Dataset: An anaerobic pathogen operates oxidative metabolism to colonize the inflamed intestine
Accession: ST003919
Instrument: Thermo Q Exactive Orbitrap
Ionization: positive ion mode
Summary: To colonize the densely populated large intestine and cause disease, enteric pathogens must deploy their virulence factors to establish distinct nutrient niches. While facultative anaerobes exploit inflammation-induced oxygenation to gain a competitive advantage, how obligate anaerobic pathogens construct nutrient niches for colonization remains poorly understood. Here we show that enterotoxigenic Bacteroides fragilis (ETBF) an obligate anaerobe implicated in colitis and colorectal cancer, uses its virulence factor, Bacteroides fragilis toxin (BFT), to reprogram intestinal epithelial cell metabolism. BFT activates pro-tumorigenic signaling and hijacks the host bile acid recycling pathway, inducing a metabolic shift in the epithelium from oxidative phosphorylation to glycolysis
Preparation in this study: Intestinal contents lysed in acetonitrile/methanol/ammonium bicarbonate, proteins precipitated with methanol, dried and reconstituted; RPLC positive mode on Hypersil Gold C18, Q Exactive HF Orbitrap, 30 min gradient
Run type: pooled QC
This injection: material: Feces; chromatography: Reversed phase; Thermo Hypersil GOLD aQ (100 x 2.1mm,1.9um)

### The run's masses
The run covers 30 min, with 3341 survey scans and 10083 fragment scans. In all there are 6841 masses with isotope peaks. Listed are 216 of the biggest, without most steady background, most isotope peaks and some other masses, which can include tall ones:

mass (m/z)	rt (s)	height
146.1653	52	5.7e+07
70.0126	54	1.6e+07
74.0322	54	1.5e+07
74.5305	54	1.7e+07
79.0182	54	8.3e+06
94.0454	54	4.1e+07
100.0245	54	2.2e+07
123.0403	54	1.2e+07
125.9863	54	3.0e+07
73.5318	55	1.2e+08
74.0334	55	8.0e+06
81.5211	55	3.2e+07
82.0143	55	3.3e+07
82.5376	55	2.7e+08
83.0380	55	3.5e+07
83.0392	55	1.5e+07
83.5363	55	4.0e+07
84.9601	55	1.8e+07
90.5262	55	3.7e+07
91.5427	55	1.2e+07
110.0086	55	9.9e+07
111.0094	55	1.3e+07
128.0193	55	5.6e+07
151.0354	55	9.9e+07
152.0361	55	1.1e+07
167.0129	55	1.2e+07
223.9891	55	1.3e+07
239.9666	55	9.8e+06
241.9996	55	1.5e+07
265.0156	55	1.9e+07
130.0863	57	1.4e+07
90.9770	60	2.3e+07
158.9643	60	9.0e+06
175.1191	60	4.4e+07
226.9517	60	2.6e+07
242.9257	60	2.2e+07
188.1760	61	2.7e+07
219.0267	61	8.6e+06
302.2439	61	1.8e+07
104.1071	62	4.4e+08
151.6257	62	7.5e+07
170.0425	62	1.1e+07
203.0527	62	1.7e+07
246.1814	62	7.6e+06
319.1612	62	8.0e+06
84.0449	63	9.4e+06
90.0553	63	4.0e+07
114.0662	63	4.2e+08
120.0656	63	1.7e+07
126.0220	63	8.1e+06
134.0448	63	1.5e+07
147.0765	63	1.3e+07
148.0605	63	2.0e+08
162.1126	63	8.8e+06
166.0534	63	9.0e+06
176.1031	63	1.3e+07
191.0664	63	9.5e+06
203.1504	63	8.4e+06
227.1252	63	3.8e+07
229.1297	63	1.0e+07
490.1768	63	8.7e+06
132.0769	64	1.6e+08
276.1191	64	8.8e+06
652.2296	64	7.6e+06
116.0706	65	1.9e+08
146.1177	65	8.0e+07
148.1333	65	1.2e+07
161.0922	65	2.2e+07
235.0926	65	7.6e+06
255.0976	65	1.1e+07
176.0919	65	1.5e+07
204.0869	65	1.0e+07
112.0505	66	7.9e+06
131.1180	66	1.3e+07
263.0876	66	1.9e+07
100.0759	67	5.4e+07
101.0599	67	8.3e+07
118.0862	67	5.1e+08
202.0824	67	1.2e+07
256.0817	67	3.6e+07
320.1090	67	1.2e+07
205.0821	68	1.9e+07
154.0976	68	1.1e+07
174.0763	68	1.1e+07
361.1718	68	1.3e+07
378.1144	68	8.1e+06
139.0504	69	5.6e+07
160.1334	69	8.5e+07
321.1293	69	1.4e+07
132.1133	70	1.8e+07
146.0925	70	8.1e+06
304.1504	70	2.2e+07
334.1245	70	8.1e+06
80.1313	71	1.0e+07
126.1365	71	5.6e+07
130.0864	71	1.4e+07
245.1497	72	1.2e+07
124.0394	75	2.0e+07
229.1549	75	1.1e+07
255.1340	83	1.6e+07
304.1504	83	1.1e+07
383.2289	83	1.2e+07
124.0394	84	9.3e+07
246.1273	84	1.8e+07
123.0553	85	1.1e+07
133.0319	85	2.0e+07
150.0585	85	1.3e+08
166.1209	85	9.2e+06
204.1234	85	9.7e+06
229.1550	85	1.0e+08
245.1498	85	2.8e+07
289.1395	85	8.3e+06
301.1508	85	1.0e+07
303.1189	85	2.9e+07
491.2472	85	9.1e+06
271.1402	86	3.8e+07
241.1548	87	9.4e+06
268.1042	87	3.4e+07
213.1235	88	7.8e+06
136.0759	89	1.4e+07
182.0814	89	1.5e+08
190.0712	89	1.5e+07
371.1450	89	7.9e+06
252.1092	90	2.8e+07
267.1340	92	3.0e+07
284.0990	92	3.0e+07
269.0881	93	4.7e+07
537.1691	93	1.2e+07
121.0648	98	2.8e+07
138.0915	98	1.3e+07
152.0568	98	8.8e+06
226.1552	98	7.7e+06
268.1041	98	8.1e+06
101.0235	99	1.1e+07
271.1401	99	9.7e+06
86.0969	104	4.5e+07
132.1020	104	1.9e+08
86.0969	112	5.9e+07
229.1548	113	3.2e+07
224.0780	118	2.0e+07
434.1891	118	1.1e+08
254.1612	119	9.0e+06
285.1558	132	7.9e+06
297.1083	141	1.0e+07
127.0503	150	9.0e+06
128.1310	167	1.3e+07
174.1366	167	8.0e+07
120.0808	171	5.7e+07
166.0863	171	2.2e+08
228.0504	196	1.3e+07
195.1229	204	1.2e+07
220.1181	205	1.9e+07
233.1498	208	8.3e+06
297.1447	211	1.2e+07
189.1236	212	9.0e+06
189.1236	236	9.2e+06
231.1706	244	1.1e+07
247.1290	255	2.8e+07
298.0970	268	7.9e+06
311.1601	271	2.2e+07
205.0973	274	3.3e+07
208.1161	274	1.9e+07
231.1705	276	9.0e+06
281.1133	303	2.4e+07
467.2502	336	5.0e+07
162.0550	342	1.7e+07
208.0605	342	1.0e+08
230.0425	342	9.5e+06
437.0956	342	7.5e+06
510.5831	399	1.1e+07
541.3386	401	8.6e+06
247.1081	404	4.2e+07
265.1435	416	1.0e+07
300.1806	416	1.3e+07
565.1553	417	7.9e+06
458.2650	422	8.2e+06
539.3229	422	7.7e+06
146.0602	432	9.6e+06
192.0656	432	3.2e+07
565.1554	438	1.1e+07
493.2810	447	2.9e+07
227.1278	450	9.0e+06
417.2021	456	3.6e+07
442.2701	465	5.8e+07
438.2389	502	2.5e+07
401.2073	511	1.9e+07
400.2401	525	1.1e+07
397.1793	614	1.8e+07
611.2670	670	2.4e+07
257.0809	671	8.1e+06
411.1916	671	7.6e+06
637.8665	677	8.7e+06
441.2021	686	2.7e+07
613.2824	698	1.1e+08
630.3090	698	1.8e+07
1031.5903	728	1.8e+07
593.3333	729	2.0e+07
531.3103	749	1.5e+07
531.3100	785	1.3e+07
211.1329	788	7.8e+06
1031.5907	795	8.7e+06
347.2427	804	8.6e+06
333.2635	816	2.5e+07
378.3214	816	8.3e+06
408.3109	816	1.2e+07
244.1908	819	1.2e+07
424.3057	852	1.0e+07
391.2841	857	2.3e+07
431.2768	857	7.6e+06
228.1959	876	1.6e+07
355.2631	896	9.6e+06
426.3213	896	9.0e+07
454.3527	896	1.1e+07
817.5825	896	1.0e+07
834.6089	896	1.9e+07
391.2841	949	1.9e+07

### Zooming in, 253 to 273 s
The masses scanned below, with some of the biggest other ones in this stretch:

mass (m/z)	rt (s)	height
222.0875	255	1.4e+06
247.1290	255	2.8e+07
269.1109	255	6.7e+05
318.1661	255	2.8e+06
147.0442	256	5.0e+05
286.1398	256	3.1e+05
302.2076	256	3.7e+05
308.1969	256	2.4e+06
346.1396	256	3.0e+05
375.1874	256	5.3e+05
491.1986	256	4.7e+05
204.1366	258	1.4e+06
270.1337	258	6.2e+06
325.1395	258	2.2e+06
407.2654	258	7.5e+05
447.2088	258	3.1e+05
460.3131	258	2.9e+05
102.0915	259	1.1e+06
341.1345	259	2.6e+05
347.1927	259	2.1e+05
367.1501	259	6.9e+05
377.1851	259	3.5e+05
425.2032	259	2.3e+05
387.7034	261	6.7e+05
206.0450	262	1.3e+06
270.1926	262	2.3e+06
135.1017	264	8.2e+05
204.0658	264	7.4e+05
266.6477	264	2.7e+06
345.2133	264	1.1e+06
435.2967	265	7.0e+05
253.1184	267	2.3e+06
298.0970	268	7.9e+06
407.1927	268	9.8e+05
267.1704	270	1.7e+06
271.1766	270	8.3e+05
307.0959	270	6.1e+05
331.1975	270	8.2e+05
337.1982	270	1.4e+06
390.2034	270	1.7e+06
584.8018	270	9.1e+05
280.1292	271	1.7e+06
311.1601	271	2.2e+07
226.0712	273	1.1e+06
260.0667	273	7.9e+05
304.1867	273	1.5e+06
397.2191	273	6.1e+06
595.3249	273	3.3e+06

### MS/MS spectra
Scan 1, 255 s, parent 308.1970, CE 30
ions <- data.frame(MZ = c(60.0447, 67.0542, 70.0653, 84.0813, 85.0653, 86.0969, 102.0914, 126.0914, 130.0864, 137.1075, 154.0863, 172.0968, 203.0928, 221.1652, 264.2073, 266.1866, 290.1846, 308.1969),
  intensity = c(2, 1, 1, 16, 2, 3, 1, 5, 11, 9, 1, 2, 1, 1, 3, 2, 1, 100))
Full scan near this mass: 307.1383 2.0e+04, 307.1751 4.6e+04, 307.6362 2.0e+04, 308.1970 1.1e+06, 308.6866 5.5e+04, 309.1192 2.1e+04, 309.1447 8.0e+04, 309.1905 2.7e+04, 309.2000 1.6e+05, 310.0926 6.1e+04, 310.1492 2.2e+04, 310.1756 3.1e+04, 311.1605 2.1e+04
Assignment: Composition C16H26N3O3+; not identified further. Estimated probability 1.00.
Candidates for C16H25N3O3 [M+H]+, with the chance of each:
0.09 CC(=O)NC(CCCCn1c(C)nc2c1CCCC2)C(=O)O (in silico)
0.04 CC(=O)NC(CCCCn1ccnc1C1CCCC1)C(=O)O (in silico)
0.87 not listed
Peak formulas, by exact mass:
m/z 308.1969 precursor
m/z 266.1866 C14H24N3O2+ (loss of C2H2O)
m/z 264.2073 C15H26N3O+ (loss of CO2)
m/z 221.1652 C13H21N2O+ (loss of C3H5NO2)
m/z 172.0968 C8H14NO3+ (loss of C8H12N2)
m/z 154.0863 C8H12NO2+ (loss of C8H14N2O)
m/z 137.1075 C8H13N2+ (loss of C8H13NO3)
m/z 130.0864 C6H12NO2+ (loss of C10H14N2O)
m/z 126.0914 C7H12NO+ (loss of C9H14N2O2)
m/z 102.0914 C5H12NO+
m/z 86.0969 C5H12N+
m/z 85.0653 C5H9O+
m/z 84.0813 C5H10N+
m/z 70.0653 C4H8N+
m/z 67.0542 C5H7+
m/z 60.0447 C2H6NO+

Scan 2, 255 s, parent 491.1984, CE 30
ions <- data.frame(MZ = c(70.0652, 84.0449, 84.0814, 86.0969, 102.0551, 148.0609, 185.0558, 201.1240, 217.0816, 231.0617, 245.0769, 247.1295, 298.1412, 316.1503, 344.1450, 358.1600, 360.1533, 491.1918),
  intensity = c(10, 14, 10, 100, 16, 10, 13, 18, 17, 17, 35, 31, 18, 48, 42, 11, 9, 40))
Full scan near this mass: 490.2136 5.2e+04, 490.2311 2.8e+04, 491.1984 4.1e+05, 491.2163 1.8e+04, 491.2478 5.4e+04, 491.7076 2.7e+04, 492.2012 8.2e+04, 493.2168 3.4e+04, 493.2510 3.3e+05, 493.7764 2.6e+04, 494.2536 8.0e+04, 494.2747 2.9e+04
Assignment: Likely formula C19H30N4O11 ([M+H]+, ion C19H31N4O11+). Estimated probability 0.82.
Candidates for C19H30N4O11 [M+H]+, with the chance of each:
0.07 CC(C)CC(NC(=O)C(CC(=O)O)NC(=O)C(N)CC(=O)O)C(=O)NC(CCC(=O)O)C(=O)O (in silico)
0.03 Asp-Leu-Glu-Asp, CC(C)CC(NC(=O)C(N)CC(=O)O)C(=O)NC(CCC(=O)O)C(=O)NC(CC(=O)O)C(=O)O
0.90 not listed
Peak formulas, by exact mass:
m/z 344.1450 C14H22N3O7+ (loss of C5H9NO4)
m/z 316.1503 C13H22N3O6+ (loss of C6H9NO5)
m/z 298.1412 C15H22O6+•
m/z 247.1295 C10H19N2O5+
m/z 245.0769 C9H13N2O6+
m/z 231.0617 C8H11N2O6+
m/z 217.0816 C8H13N2O5+
m/z 201.1240 C9H17N2O3+
m/z 185.0558 C7H9N2O4+
m/z 148.0609 C5H10NO4+
m/z 102.0551 C4H8NO2+
m/z 86.0969 C5H12N+
m/z 84.0814 C5H10N+
m/z 84.0449 C4H6NO+
m/z 70.0652 C4H8N+

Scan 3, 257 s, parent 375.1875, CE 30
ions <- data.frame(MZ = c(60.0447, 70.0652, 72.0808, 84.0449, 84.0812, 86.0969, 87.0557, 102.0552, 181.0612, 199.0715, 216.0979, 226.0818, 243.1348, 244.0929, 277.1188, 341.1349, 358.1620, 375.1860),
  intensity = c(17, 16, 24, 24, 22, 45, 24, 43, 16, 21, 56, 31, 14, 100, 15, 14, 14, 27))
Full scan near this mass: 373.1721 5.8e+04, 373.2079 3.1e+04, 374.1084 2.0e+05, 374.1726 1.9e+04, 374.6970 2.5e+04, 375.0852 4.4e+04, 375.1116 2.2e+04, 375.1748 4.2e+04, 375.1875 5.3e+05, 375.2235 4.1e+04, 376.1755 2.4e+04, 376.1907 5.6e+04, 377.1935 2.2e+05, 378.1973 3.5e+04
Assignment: Tentatively Asn-Glu-Ile, CCC(C)C(NC(=O)C(CCC(=O)O)NC(=O)C(N)CC(N)=O)C(=O)O or a related isomer (C15H26N4O7, [M+H]+). Estimated probability 0.52.
Candidates for C15H26N4O7 [M+H]+, with the chance of each:
0.34 Asn-Glu-Ile, CCC(C)C(NC(=O)C(CCC(=O)O)NC(=O)C(N)CC(N)=O)C(=O)O
0.03 Asn-Glu-Leu, CC(C)CC(NC(=O)C(CCC(=O)O)NC(=O)C(N)CC(N)=O)C(=O)O
0.63 not listed
Peak formulas, by exact mass:
m/z 375.1860 precursor
m/z 358.1620 C15H24N3O7+ (loss of NH3)
m/z 277.1188 C14H17N2O4+
m/z 244.0929 C9H14N3O5+ (loss of C6H13NO2)
m/z 243.1348 C11H19N2O4+ (loss of C4H8N2O3)
m/z 226.0818 C9H12N3O4+ (loss of C6H15NO3)
m/z 216.0979 C8H14N3O4+ (loss of C7H13NO3)
m/z 199.0715 C8H11N2O4+ (loss of C7H16N2O3)
m/z 181.0612 C8H9N2O3+ (loss of C7H18N2O4)
m/z 102.0552 C4H8NO2+
m/z 87.0557 C3H7N2O+
m/z 86.0969 C5H12N+
m/z 84.0812 C5H10N+
m/z 84.0449 C4H6NO+
m/z 72.0808 C4H10N+
m/z 70.0652 C4H8N+
m/z 60.0447 C2H6NO+

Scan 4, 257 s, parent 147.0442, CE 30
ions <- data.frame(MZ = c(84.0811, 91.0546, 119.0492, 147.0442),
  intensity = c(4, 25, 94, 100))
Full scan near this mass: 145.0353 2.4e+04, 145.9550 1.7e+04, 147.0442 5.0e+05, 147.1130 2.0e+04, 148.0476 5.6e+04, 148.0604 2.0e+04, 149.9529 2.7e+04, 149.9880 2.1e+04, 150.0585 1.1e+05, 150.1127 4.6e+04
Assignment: Composition C9H7O2+; not identified further. Estimated probability 0.99.
Peak formulas, by exact mass:
m/z 147.0442 precursor
m/z 119.0492 C8H7O+ (loss of CO)
m/z 91.0546 C7H7+ (loss of C2O2)

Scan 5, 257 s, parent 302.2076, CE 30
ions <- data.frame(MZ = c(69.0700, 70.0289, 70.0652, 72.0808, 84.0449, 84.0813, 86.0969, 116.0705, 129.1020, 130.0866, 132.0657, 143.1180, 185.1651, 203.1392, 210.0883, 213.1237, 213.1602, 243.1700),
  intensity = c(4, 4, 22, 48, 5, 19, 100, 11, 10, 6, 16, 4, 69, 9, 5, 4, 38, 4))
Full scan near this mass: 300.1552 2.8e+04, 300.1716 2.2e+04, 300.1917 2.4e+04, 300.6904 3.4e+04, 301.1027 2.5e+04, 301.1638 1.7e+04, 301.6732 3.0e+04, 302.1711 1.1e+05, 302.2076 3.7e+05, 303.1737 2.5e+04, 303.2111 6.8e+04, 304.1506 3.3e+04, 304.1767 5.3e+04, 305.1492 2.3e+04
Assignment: Tentatively Ile-Val-Ala, CCC(C)C(N)C(=O)NC(C(=O)NC(C)C(=O)O)C(C)C or a related isomer (C14H27N3O4, [M+H]+). Estimated probability 0.50.
Candidates for C14H27N3O4 [M+H]+, with the chance of each:
0.24 Ile-Val-Ala, CCC(C)C(N)C(=O)NC(C(=O)NC(C)C(=O)O)C(C)C
0.04 Val-Ile-Ala, CCC(C)C(NC(=O)C(N)C(C)C)C(=O)NC(C)C(=O)O
0.03 Leu-Val-Ala, CC(C)CC(N)C(=O)NC(C(=O)NC(C)C(=O)O)C(C)C
0.69 not listed
Peak formulas, by exact mass:
m/z 213.1602 C11H21N2O2+ (loss of C3H7NO2)
m/z 203.1392 C9H19N2O3+ (loss of C5H9NO)
m/z 185.1651 C10H21N2O+ (loss of C4H7NO3)
m/z 132.0657 C5H10NO3+ (loss of C9H18N2O)
m/z 130.0866 C6H12NO2+ (loss of C8H16N2O2)
m/z 129.1020 C6H13N2O+ (loss of C8H15NO3)
m/z 116.0705 C5H10NO2+ (loss of C9H18N2O2)
m/z 86.0969 C5H12N+
m/z 84.0813 C5H10N+
m/z 84.0449 C4H6NO+
m/z 72.0808 C4H10N+
m/z 70.0652 C4H8N+

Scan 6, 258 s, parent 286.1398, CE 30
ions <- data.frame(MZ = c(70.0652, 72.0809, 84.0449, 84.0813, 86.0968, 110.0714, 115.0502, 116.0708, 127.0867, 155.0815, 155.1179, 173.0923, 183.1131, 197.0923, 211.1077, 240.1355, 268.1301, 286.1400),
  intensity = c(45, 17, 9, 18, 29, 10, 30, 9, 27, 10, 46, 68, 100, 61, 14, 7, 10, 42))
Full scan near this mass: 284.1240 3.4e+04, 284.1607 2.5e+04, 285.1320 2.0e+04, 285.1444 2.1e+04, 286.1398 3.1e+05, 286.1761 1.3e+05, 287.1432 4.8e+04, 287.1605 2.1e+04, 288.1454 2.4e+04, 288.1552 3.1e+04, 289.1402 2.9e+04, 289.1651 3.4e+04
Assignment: Composition C12H20N3O5+; not identified further. Estimated probability 1.00.
Peak formulas, by exact mass:
m/z 286.1400 precursor
m/z 268.1301 C12H18N3O4+ (loss of H2O)
m/z 240.1355 C11H18N3O3+ (loss of CH2O2)
m/z 211.1077 C10H15N2O3+ (loss of C2H5NO2)
m/z 197.0923 C9H13N2O3+ (loss of C3H7NO2)
m/z 183.1131 C9H15N2O2+ (loss of C3H5NO3)
m/z 173.0923 C7H13N2O3+ (loss of C5H7NO2)
m/z 155.1179 C8H15N2O+ (loss of C4H5NO4)
m/z 155.0815 C7H11N2O2+ (loss of C5H9NO3)
m/z 127.0867 C6H11N2O+ (loss of C6H9NO4)
m/z 116.0708 C5H10NO2+ (loss of C7H10N2O3)
m/z 115.0502 C4H7N2O2+ (loss of C8H13NO3)
m/z 110.0714 C5H8N3+ (loss of C7H12O5)
m/z 86.0968 C5H12N+
m/z 84.0813 C5H10N+
m/z 84.0449 C4H6NO+
m/z 72.0809 C4H10N+
m/z 70.0652 C4H8N+

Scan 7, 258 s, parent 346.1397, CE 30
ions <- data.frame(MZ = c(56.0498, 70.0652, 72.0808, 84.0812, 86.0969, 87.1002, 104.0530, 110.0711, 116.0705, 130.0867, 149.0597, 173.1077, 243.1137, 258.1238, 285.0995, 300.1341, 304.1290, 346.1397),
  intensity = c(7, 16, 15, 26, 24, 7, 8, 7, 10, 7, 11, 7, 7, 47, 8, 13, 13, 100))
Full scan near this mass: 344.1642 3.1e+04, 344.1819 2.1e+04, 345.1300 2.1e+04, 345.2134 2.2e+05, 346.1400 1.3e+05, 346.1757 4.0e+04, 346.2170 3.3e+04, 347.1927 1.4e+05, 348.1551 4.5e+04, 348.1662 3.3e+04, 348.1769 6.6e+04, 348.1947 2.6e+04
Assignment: Best ion formula, uncertain: C17H20N3O5+. Estimated probability 0.81. Class: Carboxylic acids and derivatives.
Peak formulas, by exact mass:
m/z 346.1397 precursor
m/z 304.1290 C15H18N3O4+ (loss of C2H2O)
m/z 300.1341 C16H18N3O3+ (loss of CH2O2)
m/z 285.0995 C16H15NO4+•
m/z 258.1238 C14H16N3O2+ (loss of C3H4O3)
m/z 243.1137 C14H15N2O2+ (loss of C3H5NO3)
m/z 173.1077 C11H13N2+ (loss of C6H7NO5)
m/z 149.0597 C9H9O2+ (loss of C8H11N3O3)
m/z 130.0867 C6H12NO2+
m/z 116.0705 C5H10NO2+
m/z 110.0711 C5H8N3+
m/z 86.0969 C5H12N+
m/z 84.0812 C5H10N+
m/z 72.0808 C4H10N+
m/z 70.0652 C4H8N+
m/z 56.0498 C3H6N+

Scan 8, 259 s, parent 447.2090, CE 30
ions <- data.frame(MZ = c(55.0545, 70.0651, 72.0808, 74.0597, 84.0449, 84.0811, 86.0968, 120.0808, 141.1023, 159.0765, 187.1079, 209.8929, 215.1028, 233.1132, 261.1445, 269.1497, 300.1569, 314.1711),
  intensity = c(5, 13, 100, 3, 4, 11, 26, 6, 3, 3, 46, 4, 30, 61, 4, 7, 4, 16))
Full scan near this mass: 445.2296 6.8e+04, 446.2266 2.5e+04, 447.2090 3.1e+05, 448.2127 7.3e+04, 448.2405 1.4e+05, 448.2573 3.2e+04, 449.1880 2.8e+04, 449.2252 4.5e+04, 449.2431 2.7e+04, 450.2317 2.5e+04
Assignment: Likely formula C18H30N4O9 ([M+H]+, ion C18H31N4O9+). Estimated probability 0.99.
Peak formulas, by exact mass:
m/z 314.1711 C14H24N3O5+ (loss of C4H7NO4)
m/z 269.1497 C13H21N2O4+ (loss of C5H10N2O5)
m/z 233.1132 C9H17N2O5+
m/z 215.1028 C9H15N2O4+
m/z 187.1079 C8H15N2O3+
m/z 120.0808 C8H10N+
m/z 86.0968 C5H12N+
m/z 84.0811 C5H10N+
m/z 84.0449 C4H6NO+
m/z 72.0808 C4H10N+
m/z 70.0651 C4H8N+
m/z 55.0545 C4H7+

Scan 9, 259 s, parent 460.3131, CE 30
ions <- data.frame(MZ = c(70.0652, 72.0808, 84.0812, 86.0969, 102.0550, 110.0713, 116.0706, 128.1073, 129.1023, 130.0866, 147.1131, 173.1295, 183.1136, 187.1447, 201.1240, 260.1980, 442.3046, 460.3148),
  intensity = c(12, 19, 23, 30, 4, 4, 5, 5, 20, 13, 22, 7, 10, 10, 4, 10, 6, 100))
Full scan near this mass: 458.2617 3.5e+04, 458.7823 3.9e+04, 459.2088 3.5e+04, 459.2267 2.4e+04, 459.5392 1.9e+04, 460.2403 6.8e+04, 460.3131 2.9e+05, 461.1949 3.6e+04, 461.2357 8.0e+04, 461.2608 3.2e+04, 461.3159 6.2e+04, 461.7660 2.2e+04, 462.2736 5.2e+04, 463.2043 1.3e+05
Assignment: Likely formula C21H41N5O6 ([M+H]+, ion C21H42N5O6+). Estimated probability 0.98.
Peak formulas, by exact mass:
m/z 460.3148 precursor
m/z 260.1980 C12H26N3O3+
m/z 201.1240 C9H17N2O3+
m/z 187.1447 C9H19N2O2+
m/z 183.1136 C9H15N2O2+
m/z 173.1295 C8H17N2O2+
m/z 147.1131 C6H15N2O2+
m/z 130.0866 C6H12NO2+
m/z 129.1023 C6H13N2O+
m/z 128.1073 C7H14NO+
m/z 116.0706 C5H10NO2+
m/z 110.0713 C5H8N3+
m/z 102.0550 C4H8NO2+
m/z 86.0969 C5H12N+
m/z 84.0812 C5H10N+
m/z 72.0808 C4H10N+
m/z 70.0652 C4H8N+

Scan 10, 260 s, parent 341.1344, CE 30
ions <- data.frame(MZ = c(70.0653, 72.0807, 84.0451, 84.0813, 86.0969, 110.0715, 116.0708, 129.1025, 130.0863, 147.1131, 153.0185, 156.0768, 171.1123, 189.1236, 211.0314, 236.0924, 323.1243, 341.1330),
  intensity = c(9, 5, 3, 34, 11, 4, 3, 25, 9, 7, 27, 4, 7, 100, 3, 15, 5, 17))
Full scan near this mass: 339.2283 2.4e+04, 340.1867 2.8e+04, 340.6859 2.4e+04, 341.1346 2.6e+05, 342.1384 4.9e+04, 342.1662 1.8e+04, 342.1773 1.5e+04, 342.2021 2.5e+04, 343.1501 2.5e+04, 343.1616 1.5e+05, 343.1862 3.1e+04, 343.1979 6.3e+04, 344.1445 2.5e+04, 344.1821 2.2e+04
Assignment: Likely formula C15H20N2O7 ([M+H]+, ion C15H21N2O7+). Estimated probability 1.00. Class: Carboxylic acids and derivatives.
Peak formulas, by exact mass:
m/z 341.1330 precursor
m/z 323.1243 C15H19N2O6+ (loss of H2O)
m/z 236.0924 C12H14NO4+ (loss of C3H7NO3)
m/z 189.1236 C8H17N2O3+ (loss of C7H4O4)
m/z 171.1123 C8H15N2O2+ (loss of C7H6O5)
m/z 153.0185 C7H5O4+ (loss of C8H16N2O3)
m/z 147.1131 C6H15N2O2+ (loss of C9H6O5)
m/z 130.0863 C6H12NO2+
m/z 129.1025 C6H13N2O+
m/z 86.0969 C5H12N+
m/z 84.0813 C5H10N+
m/z 72.0807 C4H10N+
m/z 70.0653 C4H8N+

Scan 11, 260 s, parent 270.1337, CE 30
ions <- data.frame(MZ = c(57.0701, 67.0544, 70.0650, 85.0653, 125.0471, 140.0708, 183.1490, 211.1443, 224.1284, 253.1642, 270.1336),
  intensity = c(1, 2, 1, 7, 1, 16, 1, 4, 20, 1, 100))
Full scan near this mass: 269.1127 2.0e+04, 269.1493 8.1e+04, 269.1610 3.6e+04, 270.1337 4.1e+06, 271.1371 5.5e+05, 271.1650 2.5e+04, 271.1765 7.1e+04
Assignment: Best ion formula, uncertain: C13H20NO5+. This scan alone may not settle the call. Estimated probability 0.80.
Peak formulas, by exact mass:
m/z 270.1336 precursor
m/z 224.1284 C12H18NO3+ (loss of CH2O2)
m/z 140.0708 C7H10NO2+ (loss of C6H10O3)
m/z 85.0653 C5H9O+ (loss of C8H11NO4)
m/z 67.0544 C5H7+

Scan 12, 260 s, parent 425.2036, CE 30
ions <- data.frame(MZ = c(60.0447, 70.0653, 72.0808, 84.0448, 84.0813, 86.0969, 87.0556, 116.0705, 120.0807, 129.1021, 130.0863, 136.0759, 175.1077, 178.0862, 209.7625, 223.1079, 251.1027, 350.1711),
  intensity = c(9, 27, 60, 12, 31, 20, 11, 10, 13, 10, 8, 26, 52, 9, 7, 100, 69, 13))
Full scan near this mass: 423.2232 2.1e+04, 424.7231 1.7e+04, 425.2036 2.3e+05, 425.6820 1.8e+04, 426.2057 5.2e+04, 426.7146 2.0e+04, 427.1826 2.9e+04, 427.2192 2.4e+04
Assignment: Likely formula C19H28N4O7 ([M+H]+, ion C19H29N4O7+). Estimated probability 0.97. Class: Polypeptides.
Candidates for C19H28N4O7 [M+H]+, with the chance of each:
0.20 CC(C)C(NC(=O)C(Cc1ccc(O)cc1)NC(=O)C(N)CO)C(=O)NCC(=O)O (in silico)
0.80 not listed
Peak formulas, by exact mass:
m/z 350.1711 C17H24N3O5+ (loss of C2H5NO2)
m/z 251.1027 C12H15N2O4+ (loss of C7H14N2O3)
m/z 223.1079 C11H15N2O3+
m/z 178.0862 C10H12NO2+
m/z 175.1077 C7H15N2O3+
m/z 136.0759 C8H10NO+
m/z 130.0863 C6H12NO2+
m/z 129.1021 C6H13N2O+
m/z 120.0807 C8H10N+
m/z 116.0705 C5H10NO2+
m/z 87.0556 C3H7N2O+
m/z 86.0969 C5H12N+
m/z 84.0813 C5H10N+
m/z 84.0448 C4H6NO+
m/z 72.0808 C4H10N+
m/z 70.0653 C4H8N+
m/z 60.0447 C2H6NO+

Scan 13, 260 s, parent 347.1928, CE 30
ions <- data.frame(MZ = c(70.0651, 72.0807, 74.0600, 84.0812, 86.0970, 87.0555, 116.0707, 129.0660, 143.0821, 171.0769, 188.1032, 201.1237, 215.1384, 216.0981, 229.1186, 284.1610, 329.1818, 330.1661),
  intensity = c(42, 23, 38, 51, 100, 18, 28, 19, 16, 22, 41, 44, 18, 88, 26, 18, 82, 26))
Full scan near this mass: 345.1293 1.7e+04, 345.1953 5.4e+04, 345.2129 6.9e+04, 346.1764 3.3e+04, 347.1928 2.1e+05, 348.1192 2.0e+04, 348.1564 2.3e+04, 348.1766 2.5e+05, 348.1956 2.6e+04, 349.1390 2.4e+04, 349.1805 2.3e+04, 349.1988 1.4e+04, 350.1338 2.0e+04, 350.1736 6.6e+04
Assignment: Likely formula C14H26N4O6 ([M+H]+, ion C14H27N4O6+). This scan alone may not settle the call. Estimated probability 0.92.
Peak formulas, by exact mass:
m/z 330.1661 C14H24N3O6+ (loss of NH3)
m/z 329.1818 C14H25N4O5+ (loss of H2O)
m/z 284.1610 C13H22N3O4+ (loss of CH5NO2)
m/z 229.1186 C10H17N2O4+ (loss of C4H10N2O2)
m/z 216.0981 C8H14N3O4+ (loss of C6H13NO2)
m/z 215.1384 C10H19N2O3+ (loss of C4H8N2O3)
m/z 201.1237 C9H17N2O3+ (loss of C5H10N2O3)
m/z 188.1032 C7H14N3O3+ (loss of C7H13NO3)
m/z 171.0769 C7H11N2O3+ (loss of C7H16N2O3)
m/z 143.0821 C6H11N2O2+
m/z 129.0660 C5H9N2O2+
m/z 116.0707 C5H10NO2+
m/z 87.0555 C3H7N2O+
m/z 86.0970 C5H12N+
m/z 84.0812 C5H10N+
m/z 74.0600 C3H8NO+
m/z 72.0807 C4H10N+
m/z 70.0651 C4H8N+

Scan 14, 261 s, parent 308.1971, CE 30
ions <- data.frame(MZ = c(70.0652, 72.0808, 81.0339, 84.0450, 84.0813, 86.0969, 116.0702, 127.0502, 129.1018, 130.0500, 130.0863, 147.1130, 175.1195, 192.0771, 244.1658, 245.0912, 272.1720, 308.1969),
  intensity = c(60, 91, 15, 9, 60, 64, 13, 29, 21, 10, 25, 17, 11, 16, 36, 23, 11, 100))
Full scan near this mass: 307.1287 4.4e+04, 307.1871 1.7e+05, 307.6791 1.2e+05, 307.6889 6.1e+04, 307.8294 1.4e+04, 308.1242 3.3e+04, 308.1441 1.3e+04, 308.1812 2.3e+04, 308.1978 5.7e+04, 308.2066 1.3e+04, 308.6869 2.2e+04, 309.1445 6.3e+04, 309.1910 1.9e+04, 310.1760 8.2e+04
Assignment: Best ion formula, uncertain: C16H26N3O3+. Estimated probability 0.63. The spectrum may be mixed.
Peak formulas, by exact mass:
m/z 308.1969 precursor
m/z 244.1658 C11H22N3O3+ (loss of C5H4)
m/z 192.0771 C9H10N3O2+ (loss of C7H16O)
m/z 147.1130 C6H15N2O2+ (loss of C10H11NO)
m/z 130.0863 C6H12NO2+ (loss of C10H14N2O)
m/z 130.0500 C5H8NO3+ (loss of C11H18N2)
m/z 129.1018 C6H13N2O+ (loss of C10H13NO2)
m/z 127.0502 C5H7N2O2+ (loss of C11H19NO)
m/z 116.0702 C5H10NO2+ (loss of C11H16N2O)
m/z 86.0969 C5H12N+
m/z 84.0813 C5H10N+
m/z 84.0450 C4H6NO+
m/z 81.0339 C5H5O+
m/z 72.0808 C4H10N+
m/z 70.0652 C4H8N+

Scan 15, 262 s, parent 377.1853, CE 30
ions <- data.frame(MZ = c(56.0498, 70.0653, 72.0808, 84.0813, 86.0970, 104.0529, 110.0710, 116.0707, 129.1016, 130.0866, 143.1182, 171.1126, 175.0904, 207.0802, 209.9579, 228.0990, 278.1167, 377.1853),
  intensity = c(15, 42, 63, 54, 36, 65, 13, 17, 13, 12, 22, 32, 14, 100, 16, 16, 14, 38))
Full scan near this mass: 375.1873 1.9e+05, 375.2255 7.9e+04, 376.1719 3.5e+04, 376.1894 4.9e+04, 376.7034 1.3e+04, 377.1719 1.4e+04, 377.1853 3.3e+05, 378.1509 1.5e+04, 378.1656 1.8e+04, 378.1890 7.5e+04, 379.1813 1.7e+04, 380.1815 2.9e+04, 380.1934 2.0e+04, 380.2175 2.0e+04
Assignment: Likely formula C15H28N4O5S ([M+H]+, ion C15H29N4O5S+). Estimated probability 0.94.
Candidates for C15H28N4O5S [M+H]+, with the chance of each:
0.10 CSCCC(NC(=O)C(C)NC(=O)C(N)C(C)C)C(=O)NCC(=O)O (in silico)
0.90 not listed
Peak formulas, by exact mass:
m/z 377.1853 precursor
m/z 278.1167 C10H20N3O4S+ (loss of C5H9NO)
m/z 228.0990 C9H14N3O4+ (loss of C6H15NOS)
m/z 175.0904 C7H15N2OS+
m/z 171.1126 C8H15N2O2+
m/z 143.1182 C7H15N2O+
m/z 130.0866 C6H12NO2+
m/z 129.1016 C6H13N2O+
m/z 116.0707 C5H10NO2+
m/z 110.0710 C5H8N3+
m/z 104.0529 C4H10NS+
m/z 86.0970 C5H12N+
m/z 84.0813 C5H10N+
m/z 72.0808 C4H10N+
m/z 70.0653 C4H8N+
m/z 56.0498 C3H6N+

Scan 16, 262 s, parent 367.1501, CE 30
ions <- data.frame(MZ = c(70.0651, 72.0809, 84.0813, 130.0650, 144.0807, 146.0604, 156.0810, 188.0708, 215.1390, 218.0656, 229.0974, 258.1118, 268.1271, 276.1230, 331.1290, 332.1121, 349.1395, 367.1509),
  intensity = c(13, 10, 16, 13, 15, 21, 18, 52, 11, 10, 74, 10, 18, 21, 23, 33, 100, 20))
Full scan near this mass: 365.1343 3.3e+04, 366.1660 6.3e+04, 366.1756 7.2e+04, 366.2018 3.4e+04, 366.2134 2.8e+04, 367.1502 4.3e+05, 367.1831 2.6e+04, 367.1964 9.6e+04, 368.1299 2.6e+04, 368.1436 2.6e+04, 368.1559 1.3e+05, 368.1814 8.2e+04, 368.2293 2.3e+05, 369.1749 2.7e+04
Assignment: Likely 1-beta-D-Glucopyranosyl-L-tryptophan, NC(Cc1cn(C2OC(CO)C(O)C(O)C2O)c2ccccc12)C(=O)O or a close isomer (C17H22N2O7, [M+H]+). Estimated probability 0.83.
Peak formulas, by exact mass:
m/z 367.1509 precursor
m/z 349.1395 C17H21N2O6+ (loss of H2O)
m/z 331.1290 C17H19N2O5+ (loss of 2 H2O)
m/z 276.1230 C15H18NO4+ (loss of C2H5NO3)
m/z 258.1118 C15H16NO3+ (loss of C2H7NO4)
m/z 229.0974 C13H13N2O2+ (loss of C4H10O5)
m/z 218.0656 C8H12NO6+ (loss of C9H11NO)
m/z 215.1390 C10H19N2O3+ (loss of C7H4O4)
m/z 188.0708 C11H10NO2+ (loss of C6H13NO5)
m/z 156.0810 C11H10N+
m/z 146.0604 C9H8NO+
m/z 144.0807 C10H10N+
m/z 130.0650 C9H8N+
m/z 84.0813 C5H10N+
m/z 72.0809 C4H10N+
m/z 70.0651 C4H8N+

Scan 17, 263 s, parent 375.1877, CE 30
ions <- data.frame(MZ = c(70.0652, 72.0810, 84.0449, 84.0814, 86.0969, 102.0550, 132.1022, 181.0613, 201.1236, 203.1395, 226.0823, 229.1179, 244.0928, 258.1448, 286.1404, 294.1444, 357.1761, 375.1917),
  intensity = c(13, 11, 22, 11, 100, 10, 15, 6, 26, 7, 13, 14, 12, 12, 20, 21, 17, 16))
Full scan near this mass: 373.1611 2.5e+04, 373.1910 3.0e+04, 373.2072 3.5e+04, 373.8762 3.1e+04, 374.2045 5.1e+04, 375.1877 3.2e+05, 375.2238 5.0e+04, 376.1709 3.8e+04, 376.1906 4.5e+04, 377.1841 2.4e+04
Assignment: Likely formula C15H26N4O7 ([M+H]+, ion C15H27N4O7+). Estimated probability 0.94.
Peak formulas, by exact mass:
m/z 375.1917 precursor
m/z 357.1761 C15H25N4O6+ (loss of H2O)
m/z 294.1444 C14H20N3O4+
m/z 286.1404 C12H20N3O5+ (loss of C3H7NO2)
m/z 258.1448 C11H20N3O4+ (loss of C4H7NO3)
m/z 244.0928 C9H14N3O5+ (loss of C6H13NO2)
m/z 229.1179 C10H17N2O4+ (loss of C5H10N2O3)
m/z 226.0823 C9H12N3O4+ (loss of C6H15NO3)
m/z 203.1395 C9H19N2O3+ (loss of C6H8N2O4)
m/z 201.1236 C9H17N2O3+ (loss of C6H10N2O4)
m/z 181.0613 C8H9N2O3+ (loss of C7H18N2O4)
m/z 132.1022 C6H14NO2+
m/z 102.0550 C4H8NO2+
m/z 86.0969 C5H12N+
m/z 84.0814 C5H10N+
m/z 84.0449 C4H6NO+
m/z 72.0810 C4H10N+
m/z 70.0652 C4H8N+

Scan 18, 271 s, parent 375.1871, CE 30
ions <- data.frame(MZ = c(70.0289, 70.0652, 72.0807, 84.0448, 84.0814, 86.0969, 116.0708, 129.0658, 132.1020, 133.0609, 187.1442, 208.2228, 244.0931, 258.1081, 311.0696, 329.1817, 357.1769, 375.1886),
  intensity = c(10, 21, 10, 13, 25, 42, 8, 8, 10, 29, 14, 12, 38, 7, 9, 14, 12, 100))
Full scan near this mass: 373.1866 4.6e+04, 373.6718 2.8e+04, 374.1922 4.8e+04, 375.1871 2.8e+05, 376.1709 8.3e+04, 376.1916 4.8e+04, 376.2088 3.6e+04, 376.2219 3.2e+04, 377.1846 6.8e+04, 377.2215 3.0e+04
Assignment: Best ion formula, uncertain: C15H27N4O7+. Estimated probability 0.83.
Candidates for C15H26N4O7 [M+H]+, with the chance of each:
0.19 Gln-Asp-Ile, CCC(C)C(NC(=O)C(CC(=O)O)NC(=O)C(N)CCC(N)=O)C(=O)O
0.08 Asp-Gln-Ile, CCC(C)C(NC(=O)C(CCC(N)=O)NC(=O)C(N)CC(=O)O)C(=O)O
0.04 Gln-Asp-Leu, CC(C)CC(NC(=O)C(CC(=O)O)NC(=O)C(N)CCC(N)=O)C(=O)O
0.03 Glu-Ile-Asn, CCC(C)C(NC(=O)C(N)CCC(=O)O)C(=O)NC(CC(N)=O)C(=O)O
0.66 not listed
Peak formulas, by exact mass:
m/z 375.1886 precursor
m/z 357.1769 C15H25N4O6+ (loss of H2O)
m/z 329.1817 C14H25N4O5+ (loss of CH2O2)
m/z 258.1081 C10H16N3O5+ (loss of C5H11NO2)
m/z 244.0931 C9H14N3O5+ (loss of C6H13NO2)
m/z 187.1442 C9H19N2O2+ (loss of C6H8N2O5)
m/z 133.0609 C4H9N2O3+
m/z 132.1020 C6H14NO2+
m/z 129.0658 C5H9N2O2+
m/z 116.0708 C5H10NO2+
m/z 86.0969 C5H12N+
m/z 84.0814 C5H10N+
m/z 84.0448 C4H6NO+
m/z 72.0807 C4H10N+
m/z 70.0652 C4H8N+
m/z 70.0289 C3H4NO+

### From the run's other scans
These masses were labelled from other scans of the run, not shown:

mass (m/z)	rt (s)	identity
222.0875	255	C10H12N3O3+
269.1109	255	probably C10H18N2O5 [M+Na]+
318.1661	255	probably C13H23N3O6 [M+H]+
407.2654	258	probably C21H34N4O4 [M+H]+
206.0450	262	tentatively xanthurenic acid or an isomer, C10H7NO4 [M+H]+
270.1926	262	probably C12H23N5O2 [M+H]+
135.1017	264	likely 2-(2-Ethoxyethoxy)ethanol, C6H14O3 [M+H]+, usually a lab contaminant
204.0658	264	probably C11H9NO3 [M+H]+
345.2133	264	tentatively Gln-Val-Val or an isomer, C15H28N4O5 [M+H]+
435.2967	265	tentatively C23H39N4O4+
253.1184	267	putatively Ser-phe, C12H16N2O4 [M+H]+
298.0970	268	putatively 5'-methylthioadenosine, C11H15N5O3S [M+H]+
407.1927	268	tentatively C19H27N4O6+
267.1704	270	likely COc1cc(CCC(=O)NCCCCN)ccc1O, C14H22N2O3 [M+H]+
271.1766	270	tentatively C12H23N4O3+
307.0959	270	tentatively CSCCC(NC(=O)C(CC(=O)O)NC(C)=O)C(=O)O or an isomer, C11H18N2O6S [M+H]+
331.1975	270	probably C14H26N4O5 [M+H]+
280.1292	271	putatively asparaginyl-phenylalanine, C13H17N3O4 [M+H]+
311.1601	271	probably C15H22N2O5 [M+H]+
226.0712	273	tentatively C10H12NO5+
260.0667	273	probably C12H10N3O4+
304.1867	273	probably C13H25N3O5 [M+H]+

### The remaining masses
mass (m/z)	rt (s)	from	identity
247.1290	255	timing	probably [M+H]+ of the molecule that gives 269.1109 (C10H18N2O5)
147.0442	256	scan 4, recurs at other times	C9H7O2+ (perhaps background, or a peak's tail)
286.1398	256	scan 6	C12H20N3O5+
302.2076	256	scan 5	tentatively Ile-Val-Ala or an isomer, C14H27N3O4 [M+H]+
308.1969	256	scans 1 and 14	C16H26N3O3+
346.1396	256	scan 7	tentatively C17H20N3O5+
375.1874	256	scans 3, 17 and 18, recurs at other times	tentatively Asn-Glu-Ile or an isomer, C15H26N4O7 [M+H]+ (perhaps background, or a peak's tail)
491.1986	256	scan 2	probably C19H30N4O11 [M+H]+
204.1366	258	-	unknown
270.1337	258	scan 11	tentatively C13H20NO5+
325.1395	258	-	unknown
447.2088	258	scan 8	probably C18H30N4O9 [M+H]+
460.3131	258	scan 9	probably C21H41N5O6 [M+H]+
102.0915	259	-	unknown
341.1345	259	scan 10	probably C15H20N2O7 [M+H]+
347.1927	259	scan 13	probably C14H26N4O6 [M+H]+
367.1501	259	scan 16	likely 1-beta-D-Glucopyranosyl-L-tryptophan or an isomer, C17H22N2O7 [M+H]+
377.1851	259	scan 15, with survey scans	probably an isotope peak of 375.1874, and not the ion that its scan alone suggests
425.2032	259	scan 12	probably C19H28N4O7 [M+H]+
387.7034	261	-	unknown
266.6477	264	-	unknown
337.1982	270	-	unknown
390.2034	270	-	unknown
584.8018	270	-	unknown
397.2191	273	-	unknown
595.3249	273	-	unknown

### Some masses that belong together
- At 255 s, 2 masses probably come from one molecule, C10H18N2O5: 269.1109 [M+Na]+ and 247.1290 [M+H]+.